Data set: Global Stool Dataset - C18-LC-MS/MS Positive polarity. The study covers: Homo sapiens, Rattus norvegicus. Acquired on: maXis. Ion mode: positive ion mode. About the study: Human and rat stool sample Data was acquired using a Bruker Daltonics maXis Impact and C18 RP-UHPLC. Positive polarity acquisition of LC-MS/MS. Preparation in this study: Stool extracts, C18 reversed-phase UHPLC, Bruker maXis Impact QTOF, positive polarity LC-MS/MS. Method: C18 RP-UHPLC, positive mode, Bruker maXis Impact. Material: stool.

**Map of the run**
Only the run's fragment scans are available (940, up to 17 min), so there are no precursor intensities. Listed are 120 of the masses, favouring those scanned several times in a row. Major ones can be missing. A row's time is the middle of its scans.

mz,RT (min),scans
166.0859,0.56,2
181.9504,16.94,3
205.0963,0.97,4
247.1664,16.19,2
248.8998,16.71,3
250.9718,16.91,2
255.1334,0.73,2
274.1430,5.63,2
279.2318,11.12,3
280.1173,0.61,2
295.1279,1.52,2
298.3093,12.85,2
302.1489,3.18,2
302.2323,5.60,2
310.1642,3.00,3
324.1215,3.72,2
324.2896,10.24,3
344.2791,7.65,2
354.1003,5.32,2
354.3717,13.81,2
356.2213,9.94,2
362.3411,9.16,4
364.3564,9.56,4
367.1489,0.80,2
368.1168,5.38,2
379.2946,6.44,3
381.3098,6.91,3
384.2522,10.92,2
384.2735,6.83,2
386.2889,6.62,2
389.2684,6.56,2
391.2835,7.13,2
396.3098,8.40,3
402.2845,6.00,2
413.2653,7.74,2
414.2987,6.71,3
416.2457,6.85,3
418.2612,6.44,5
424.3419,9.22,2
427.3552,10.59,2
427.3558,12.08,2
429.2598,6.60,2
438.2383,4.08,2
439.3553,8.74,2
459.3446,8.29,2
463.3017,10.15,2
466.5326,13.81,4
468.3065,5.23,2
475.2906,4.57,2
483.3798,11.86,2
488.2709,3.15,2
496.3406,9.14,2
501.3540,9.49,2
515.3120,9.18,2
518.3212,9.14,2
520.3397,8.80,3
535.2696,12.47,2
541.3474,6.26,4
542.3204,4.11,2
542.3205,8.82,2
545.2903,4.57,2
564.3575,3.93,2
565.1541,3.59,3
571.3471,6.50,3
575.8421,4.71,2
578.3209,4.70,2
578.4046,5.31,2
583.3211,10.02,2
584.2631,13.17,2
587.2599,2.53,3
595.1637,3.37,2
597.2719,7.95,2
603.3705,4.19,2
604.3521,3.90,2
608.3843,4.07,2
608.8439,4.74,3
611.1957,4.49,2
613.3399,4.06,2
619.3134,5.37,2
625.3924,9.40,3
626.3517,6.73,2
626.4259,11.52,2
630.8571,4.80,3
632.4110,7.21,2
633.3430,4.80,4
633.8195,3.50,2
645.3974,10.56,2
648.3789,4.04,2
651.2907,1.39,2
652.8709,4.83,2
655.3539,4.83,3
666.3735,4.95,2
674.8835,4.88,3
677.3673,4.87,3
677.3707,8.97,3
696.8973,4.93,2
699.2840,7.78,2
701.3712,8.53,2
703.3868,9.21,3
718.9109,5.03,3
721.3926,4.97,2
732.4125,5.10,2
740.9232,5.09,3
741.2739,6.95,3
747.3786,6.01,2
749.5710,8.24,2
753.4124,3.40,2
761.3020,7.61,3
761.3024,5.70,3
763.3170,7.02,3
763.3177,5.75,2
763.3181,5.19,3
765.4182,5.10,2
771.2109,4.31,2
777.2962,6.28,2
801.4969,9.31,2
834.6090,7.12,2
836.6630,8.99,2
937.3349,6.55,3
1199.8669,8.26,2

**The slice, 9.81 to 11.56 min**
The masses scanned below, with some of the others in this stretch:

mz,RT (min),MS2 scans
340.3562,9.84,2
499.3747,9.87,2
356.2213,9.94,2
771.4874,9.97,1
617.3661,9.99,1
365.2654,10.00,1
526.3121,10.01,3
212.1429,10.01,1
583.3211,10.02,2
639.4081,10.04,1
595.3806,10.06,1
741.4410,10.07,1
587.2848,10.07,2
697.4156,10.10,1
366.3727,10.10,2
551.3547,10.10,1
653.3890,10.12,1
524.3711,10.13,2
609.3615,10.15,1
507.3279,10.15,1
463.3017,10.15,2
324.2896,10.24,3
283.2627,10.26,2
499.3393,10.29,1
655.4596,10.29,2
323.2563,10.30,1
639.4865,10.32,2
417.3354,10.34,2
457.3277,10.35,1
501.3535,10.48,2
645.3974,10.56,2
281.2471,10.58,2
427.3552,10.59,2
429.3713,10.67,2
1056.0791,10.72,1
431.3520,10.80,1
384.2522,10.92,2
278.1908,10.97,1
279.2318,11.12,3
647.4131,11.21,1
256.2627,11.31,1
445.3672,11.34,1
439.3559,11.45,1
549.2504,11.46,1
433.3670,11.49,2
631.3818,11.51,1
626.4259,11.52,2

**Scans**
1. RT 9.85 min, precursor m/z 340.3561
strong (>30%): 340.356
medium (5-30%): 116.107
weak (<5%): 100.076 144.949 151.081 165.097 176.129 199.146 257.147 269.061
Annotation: Best ion formula, uncertain: C22H46NO+.

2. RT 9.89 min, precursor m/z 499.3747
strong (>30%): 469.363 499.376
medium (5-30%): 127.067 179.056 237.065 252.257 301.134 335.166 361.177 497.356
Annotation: Best ion formula, uncertain: C30H52NaO4+. Much of the strong signal is not assigned to this ion.

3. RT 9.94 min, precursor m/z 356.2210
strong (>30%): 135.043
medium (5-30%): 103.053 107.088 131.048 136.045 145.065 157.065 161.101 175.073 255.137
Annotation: Composition C22H30NO3+; not identified further. Estimated probability 0.97. Class: Benzodioxoles. A better scan would help confirm this.
Peak formulas, by exact mass:
  255.137 C17H19O2+
  135.043 C8H7O2+
  131.048 C9H7O+
  103.053 C8H7+

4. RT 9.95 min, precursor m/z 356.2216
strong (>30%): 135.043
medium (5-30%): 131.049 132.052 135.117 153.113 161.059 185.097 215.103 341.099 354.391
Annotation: Composition C22H30NO3+; not identified further. Estimated probability 0.91.
Peak formulas, by exact mass:
  161.059 C10H9O2+
  135.117 C10H15+
  135.043 C8H7O2+
  131.049 C9H7O+

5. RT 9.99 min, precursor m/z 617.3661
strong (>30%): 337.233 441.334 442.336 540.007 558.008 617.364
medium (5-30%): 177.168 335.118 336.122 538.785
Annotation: Precursor loses C6H8O6 to 441.334. No confident formula. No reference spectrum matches.

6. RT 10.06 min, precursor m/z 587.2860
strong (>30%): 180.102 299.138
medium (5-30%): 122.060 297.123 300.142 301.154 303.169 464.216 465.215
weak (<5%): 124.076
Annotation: Ion C33H39N4O6+, likely [M+H]+ of C33H38N4O6; structure open. Estimated probability 0.96. Class: Tetrapyrroles and derivatives.
Chance of each structure for C33H38N4O6 [M+H]+:
  C=CC1=C(C)C(=Cc2[nH]c(Cc3[nH]c(CC4NC(=O)C(C)=C4C=C)c(C)c3CCC(=O)O)c(CCC(=O)O)c2C)NC1=O, p=0.44
  something else, p=0.56
Peak formulas, by exact mass:
  465.215 C30H29N2O3+
  464.216 C26H30N3O5+
  303.169 C17H23N2O3+
  301.154 C17H21N2O3+
  299.138 C17H19N2O3+
  297.123 C17H17N2O3+
  180.102 C10H14NO2+
  124.076 C7H10NO+
  122.060 C7H8NO+

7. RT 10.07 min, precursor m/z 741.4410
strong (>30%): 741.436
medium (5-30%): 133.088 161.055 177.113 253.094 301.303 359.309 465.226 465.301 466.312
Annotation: Best ion formula, uncertain: C37H66NaO13+. Another ion of the same compound would help confirm this.

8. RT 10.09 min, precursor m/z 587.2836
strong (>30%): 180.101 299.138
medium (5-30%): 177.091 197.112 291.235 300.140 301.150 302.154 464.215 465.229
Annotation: Ion C33H39N4O6+, likely [M+H]+ of C33H38N4O6; structure open. Estimated probability 0.91. Class: Tetrapyrroles and derivatives. A better scan would help confirm this.
Peak formulas, by exact mass:
  464.215 C26H30N3O5+
  302.154 C21H20NO+
  299.138 C17H19N2O3+
  197.112 C6H17N2O5+
  180.101 C10H14NO2+
  177.091 C11H13O2+

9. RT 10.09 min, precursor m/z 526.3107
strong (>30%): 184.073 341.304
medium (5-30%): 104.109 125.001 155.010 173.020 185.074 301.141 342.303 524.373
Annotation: Likely the lipid LPS 18:0 (C24H48NO9P, [M+H]+). Estimated probability 0.74.
Peak formulas, by exact mass:
  341.304 C21H41O3+
  301.141 C11H26O7P+
  184.073 C5H15NO4P+
  173.020 C3H10O6P+
  155.010 C3H8O5P+

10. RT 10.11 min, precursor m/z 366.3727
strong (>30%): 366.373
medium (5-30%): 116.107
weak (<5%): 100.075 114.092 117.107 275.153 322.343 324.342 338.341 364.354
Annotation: Composition C24H48NO+; not identified further. Estimated probability 0.90.
Peak formulas, by exact mass:
  366.373 precursor
  338.341 C22H44NO+ loss of C2H4
  116.107 C6H14NO+
  114.092 C6H12NO+
  100.075 C5H10NO+

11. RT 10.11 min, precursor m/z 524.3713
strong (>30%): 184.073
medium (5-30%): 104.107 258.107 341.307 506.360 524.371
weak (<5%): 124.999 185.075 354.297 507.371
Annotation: lysophosphatidylcholine; LPC 18:0; C26H54NO7P; [M+H]+. The spectrum gives chain length, not branching or attachment site.
Peak formulas, by exact mass:
  524.371 precursor
  506.360 C26H53NO6P+ loss of H2O
  184.073 C5H15NO4P+
  124.999 C2H6O4P+
  104.107 C5H14NO+

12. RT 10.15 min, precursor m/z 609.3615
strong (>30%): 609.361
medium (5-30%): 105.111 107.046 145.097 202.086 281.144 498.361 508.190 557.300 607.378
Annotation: Best ion formula, uncertain: C31H54NaO10+. Another ion of the same compound would help confirm this.

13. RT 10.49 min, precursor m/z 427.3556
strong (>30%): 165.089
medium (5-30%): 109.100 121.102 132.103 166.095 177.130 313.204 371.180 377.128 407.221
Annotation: Best ion formula, uncertain: C29H47O2+. Estimated probability 0.80. Class: Prenol lipids.
Peak formulas, by exact mass:
  165.089 C10H13O2+
  109.100 C8H13+

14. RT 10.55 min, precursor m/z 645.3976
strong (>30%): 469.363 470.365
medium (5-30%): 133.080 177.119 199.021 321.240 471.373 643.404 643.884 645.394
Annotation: Best ion formula, uncertain: C35H58NaO9+.

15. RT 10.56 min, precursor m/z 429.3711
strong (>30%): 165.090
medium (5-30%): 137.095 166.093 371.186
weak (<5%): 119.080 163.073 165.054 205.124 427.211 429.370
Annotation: Best ion formula, uncertain: C29H49O2+. A better scan would help confirm this. Estimated probability 0.86.
Peak formulas, by exact mass:
  429.370 precursor
  165.090 C10H13O2+
  137.095 C9H13O+

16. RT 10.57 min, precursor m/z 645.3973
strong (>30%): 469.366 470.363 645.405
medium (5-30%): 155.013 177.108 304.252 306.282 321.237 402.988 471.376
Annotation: Precursor loses C6H8O6 to 469.366. No confident formula. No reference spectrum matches.

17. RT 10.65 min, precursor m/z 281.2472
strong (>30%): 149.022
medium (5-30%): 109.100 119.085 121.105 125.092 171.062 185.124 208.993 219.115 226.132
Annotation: Composition C18H33O2+; not identified further. A better scan would help confirm this. Much of the strong signal is not assigned to this ion.

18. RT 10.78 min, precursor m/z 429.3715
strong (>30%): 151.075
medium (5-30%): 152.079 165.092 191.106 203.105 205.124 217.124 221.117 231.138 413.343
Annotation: Best ion formula, uncertain: C29H49O2+. Estimated probability 0.80.
Peak formulas, by exact mass:
  203.105 C13H15O2+
  191.106 C12H15O2+
  151.075 C9H11O2+

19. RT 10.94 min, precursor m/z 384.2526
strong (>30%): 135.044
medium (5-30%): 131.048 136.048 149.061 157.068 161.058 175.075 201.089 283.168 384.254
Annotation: Composition C24H34NO3+; not identified further. Estimated probability 1.00.
Peak formulas, by exact mass:
  384.254 precursor
  283.168 C19H23O2+
  175.075 C11H11O2+
  135.044 C8H7O2+
  131.048 C9H7O+

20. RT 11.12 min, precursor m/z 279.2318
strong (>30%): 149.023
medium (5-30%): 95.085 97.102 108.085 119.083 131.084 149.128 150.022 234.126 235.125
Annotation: Composition C18H31O2+; not identified further. A better scan would help confirm this. Much of the strong signal is not assigned to this ion.

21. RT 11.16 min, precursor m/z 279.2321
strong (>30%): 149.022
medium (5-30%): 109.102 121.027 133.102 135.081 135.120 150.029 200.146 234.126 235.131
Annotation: Composition C18H31O2+; not identified further. A better scan would help confirm this. Much of the strong signal is not assigned to this ion.

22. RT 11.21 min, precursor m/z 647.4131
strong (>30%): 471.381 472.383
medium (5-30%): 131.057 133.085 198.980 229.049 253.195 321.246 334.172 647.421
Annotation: Precursor loses C6H8O6 to 471.381. Small ions: 133.085 C6H13O3+. No confident formula. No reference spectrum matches.

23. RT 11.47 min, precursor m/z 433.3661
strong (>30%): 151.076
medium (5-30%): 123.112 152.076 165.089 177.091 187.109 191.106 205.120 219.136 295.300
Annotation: Best ion formula, uncertain: C28H49O3+. Estimated probability 0.55.
Peak formulas, by exact mass:
  295.300 C20H39O+
  219.136 C14H19O2+
  205.120 C13H17O2+
  191.106 C12H15O2+
  177.091 C11H13O2+
  151.076 C9H11O2+

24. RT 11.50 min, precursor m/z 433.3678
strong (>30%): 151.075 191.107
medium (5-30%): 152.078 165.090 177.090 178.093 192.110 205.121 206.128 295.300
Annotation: Ion C28H49O3+, likely [M+H]+ of C28H48O3; structure open. Estimated probability 0.87. Class: Prenol lipids.
Peak formulas, by exact mass:
  205.121 C13H17O2+
  191.107 C12H15O2+
  177.090 C11H13O2+
  165.090 C10H13O2+
  151.075 C9H11O2+

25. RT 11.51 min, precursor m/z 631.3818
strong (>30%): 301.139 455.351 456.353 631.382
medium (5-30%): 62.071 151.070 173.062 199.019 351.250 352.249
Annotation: Best ion formula, uncertain: C34H56NaO9+. Estimated probability 0.55.
Peak formulas, by exact mass:
  631.382 precursor
  455.351 C30H47O3+
  301.139 C16H22NaO4+

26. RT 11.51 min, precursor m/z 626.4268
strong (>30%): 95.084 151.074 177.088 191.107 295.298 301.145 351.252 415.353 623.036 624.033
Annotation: Best ion formula, uncertain: C34H60NO9+. A better scan would help confirm this.

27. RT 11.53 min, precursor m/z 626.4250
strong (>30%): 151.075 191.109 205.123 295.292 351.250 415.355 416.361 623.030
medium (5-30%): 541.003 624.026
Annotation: Ion C34H60NO9+, likely [M+NH4]+ of C34H56O9; structure open.

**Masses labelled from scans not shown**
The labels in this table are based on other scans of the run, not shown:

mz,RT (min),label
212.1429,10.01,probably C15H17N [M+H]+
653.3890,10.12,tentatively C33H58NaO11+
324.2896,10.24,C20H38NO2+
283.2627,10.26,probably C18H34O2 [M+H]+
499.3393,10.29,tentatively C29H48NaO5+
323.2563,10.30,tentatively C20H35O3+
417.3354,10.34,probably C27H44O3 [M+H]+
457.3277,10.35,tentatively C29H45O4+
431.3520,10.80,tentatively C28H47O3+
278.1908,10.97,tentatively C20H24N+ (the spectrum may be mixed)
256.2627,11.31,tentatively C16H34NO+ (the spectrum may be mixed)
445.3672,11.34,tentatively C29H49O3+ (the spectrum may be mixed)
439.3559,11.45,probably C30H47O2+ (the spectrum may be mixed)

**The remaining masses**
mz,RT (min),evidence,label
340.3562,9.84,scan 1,tentatively C22H46NO+
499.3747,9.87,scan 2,tentatively C30H52NaO4+ (the spectrum may be mixed)
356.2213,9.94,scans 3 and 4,probably C22H30NO3+
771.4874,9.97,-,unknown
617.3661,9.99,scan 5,unknown
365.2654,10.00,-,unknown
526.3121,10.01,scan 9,"likely LPS 18:0, C24H48NO9P [M+H]+"
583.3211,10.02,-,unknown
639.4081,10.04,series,"probably an ethoxylated polymer, one of a series 44.026 Da apart in neutral mass"
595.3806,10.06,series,"probably an ethoxylated polymer, one of a series 44.026 Da apart in neutral mass"
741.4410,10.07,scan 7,tentatively C37H66NaO13+
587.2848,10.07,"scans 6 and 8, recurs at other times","probably C33H38N4O6 [M+H]+ (perhaps background, or a peak's tail)"
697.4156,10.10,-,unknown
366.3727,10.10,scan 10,C24H48NO+
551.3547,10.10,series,"probably an ethoxylated polymer, one of a series 44.026 Da apart in neutral mass"
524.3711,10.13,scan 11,"LPC 18:0, C26H54NO7P [M+H]+"
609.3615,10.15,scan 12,tentatively C31H54NaO10+
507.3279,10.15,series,"probably an ethoxylated polymer, one of a series 44.026 Da apart in neutral mass"
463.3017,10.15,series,"probably an ethoxylated polymer, one of a series 44.026 Da apart in neutral mass"
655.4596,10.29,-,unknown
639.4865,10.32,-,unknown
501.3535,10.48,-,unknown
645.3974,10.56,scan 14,tentatively C35H58NaO9+
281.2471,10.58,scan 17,probably C18H33O2+ (the spectrum may be mixed)
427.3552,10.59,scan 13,tentatively C29H47O2+
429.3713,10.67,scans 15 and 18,tentatively C29H49O2+
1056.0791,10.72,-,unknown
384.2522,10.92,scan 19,C24H34NO3+
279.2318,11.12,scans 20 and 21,probably C18H31O2+ (the spectrum may be mixed)
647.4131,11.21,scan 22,unknown
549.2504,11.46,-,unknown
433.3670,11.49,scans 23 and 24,probably C28H48O3 [M+H]+
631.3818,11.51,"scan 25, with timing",probably [M+Na]+ of the molecule that gives 626.4259 (C34H56O9)
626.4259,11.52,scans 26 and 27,probably C34H56O9 [M+NH4]+

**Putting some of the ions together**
- At 11.52 min, 2 masses probably come from one molecule, C34H56O9: 626.4259 [M+NH4]+ and 631.3818 [M+Na]+.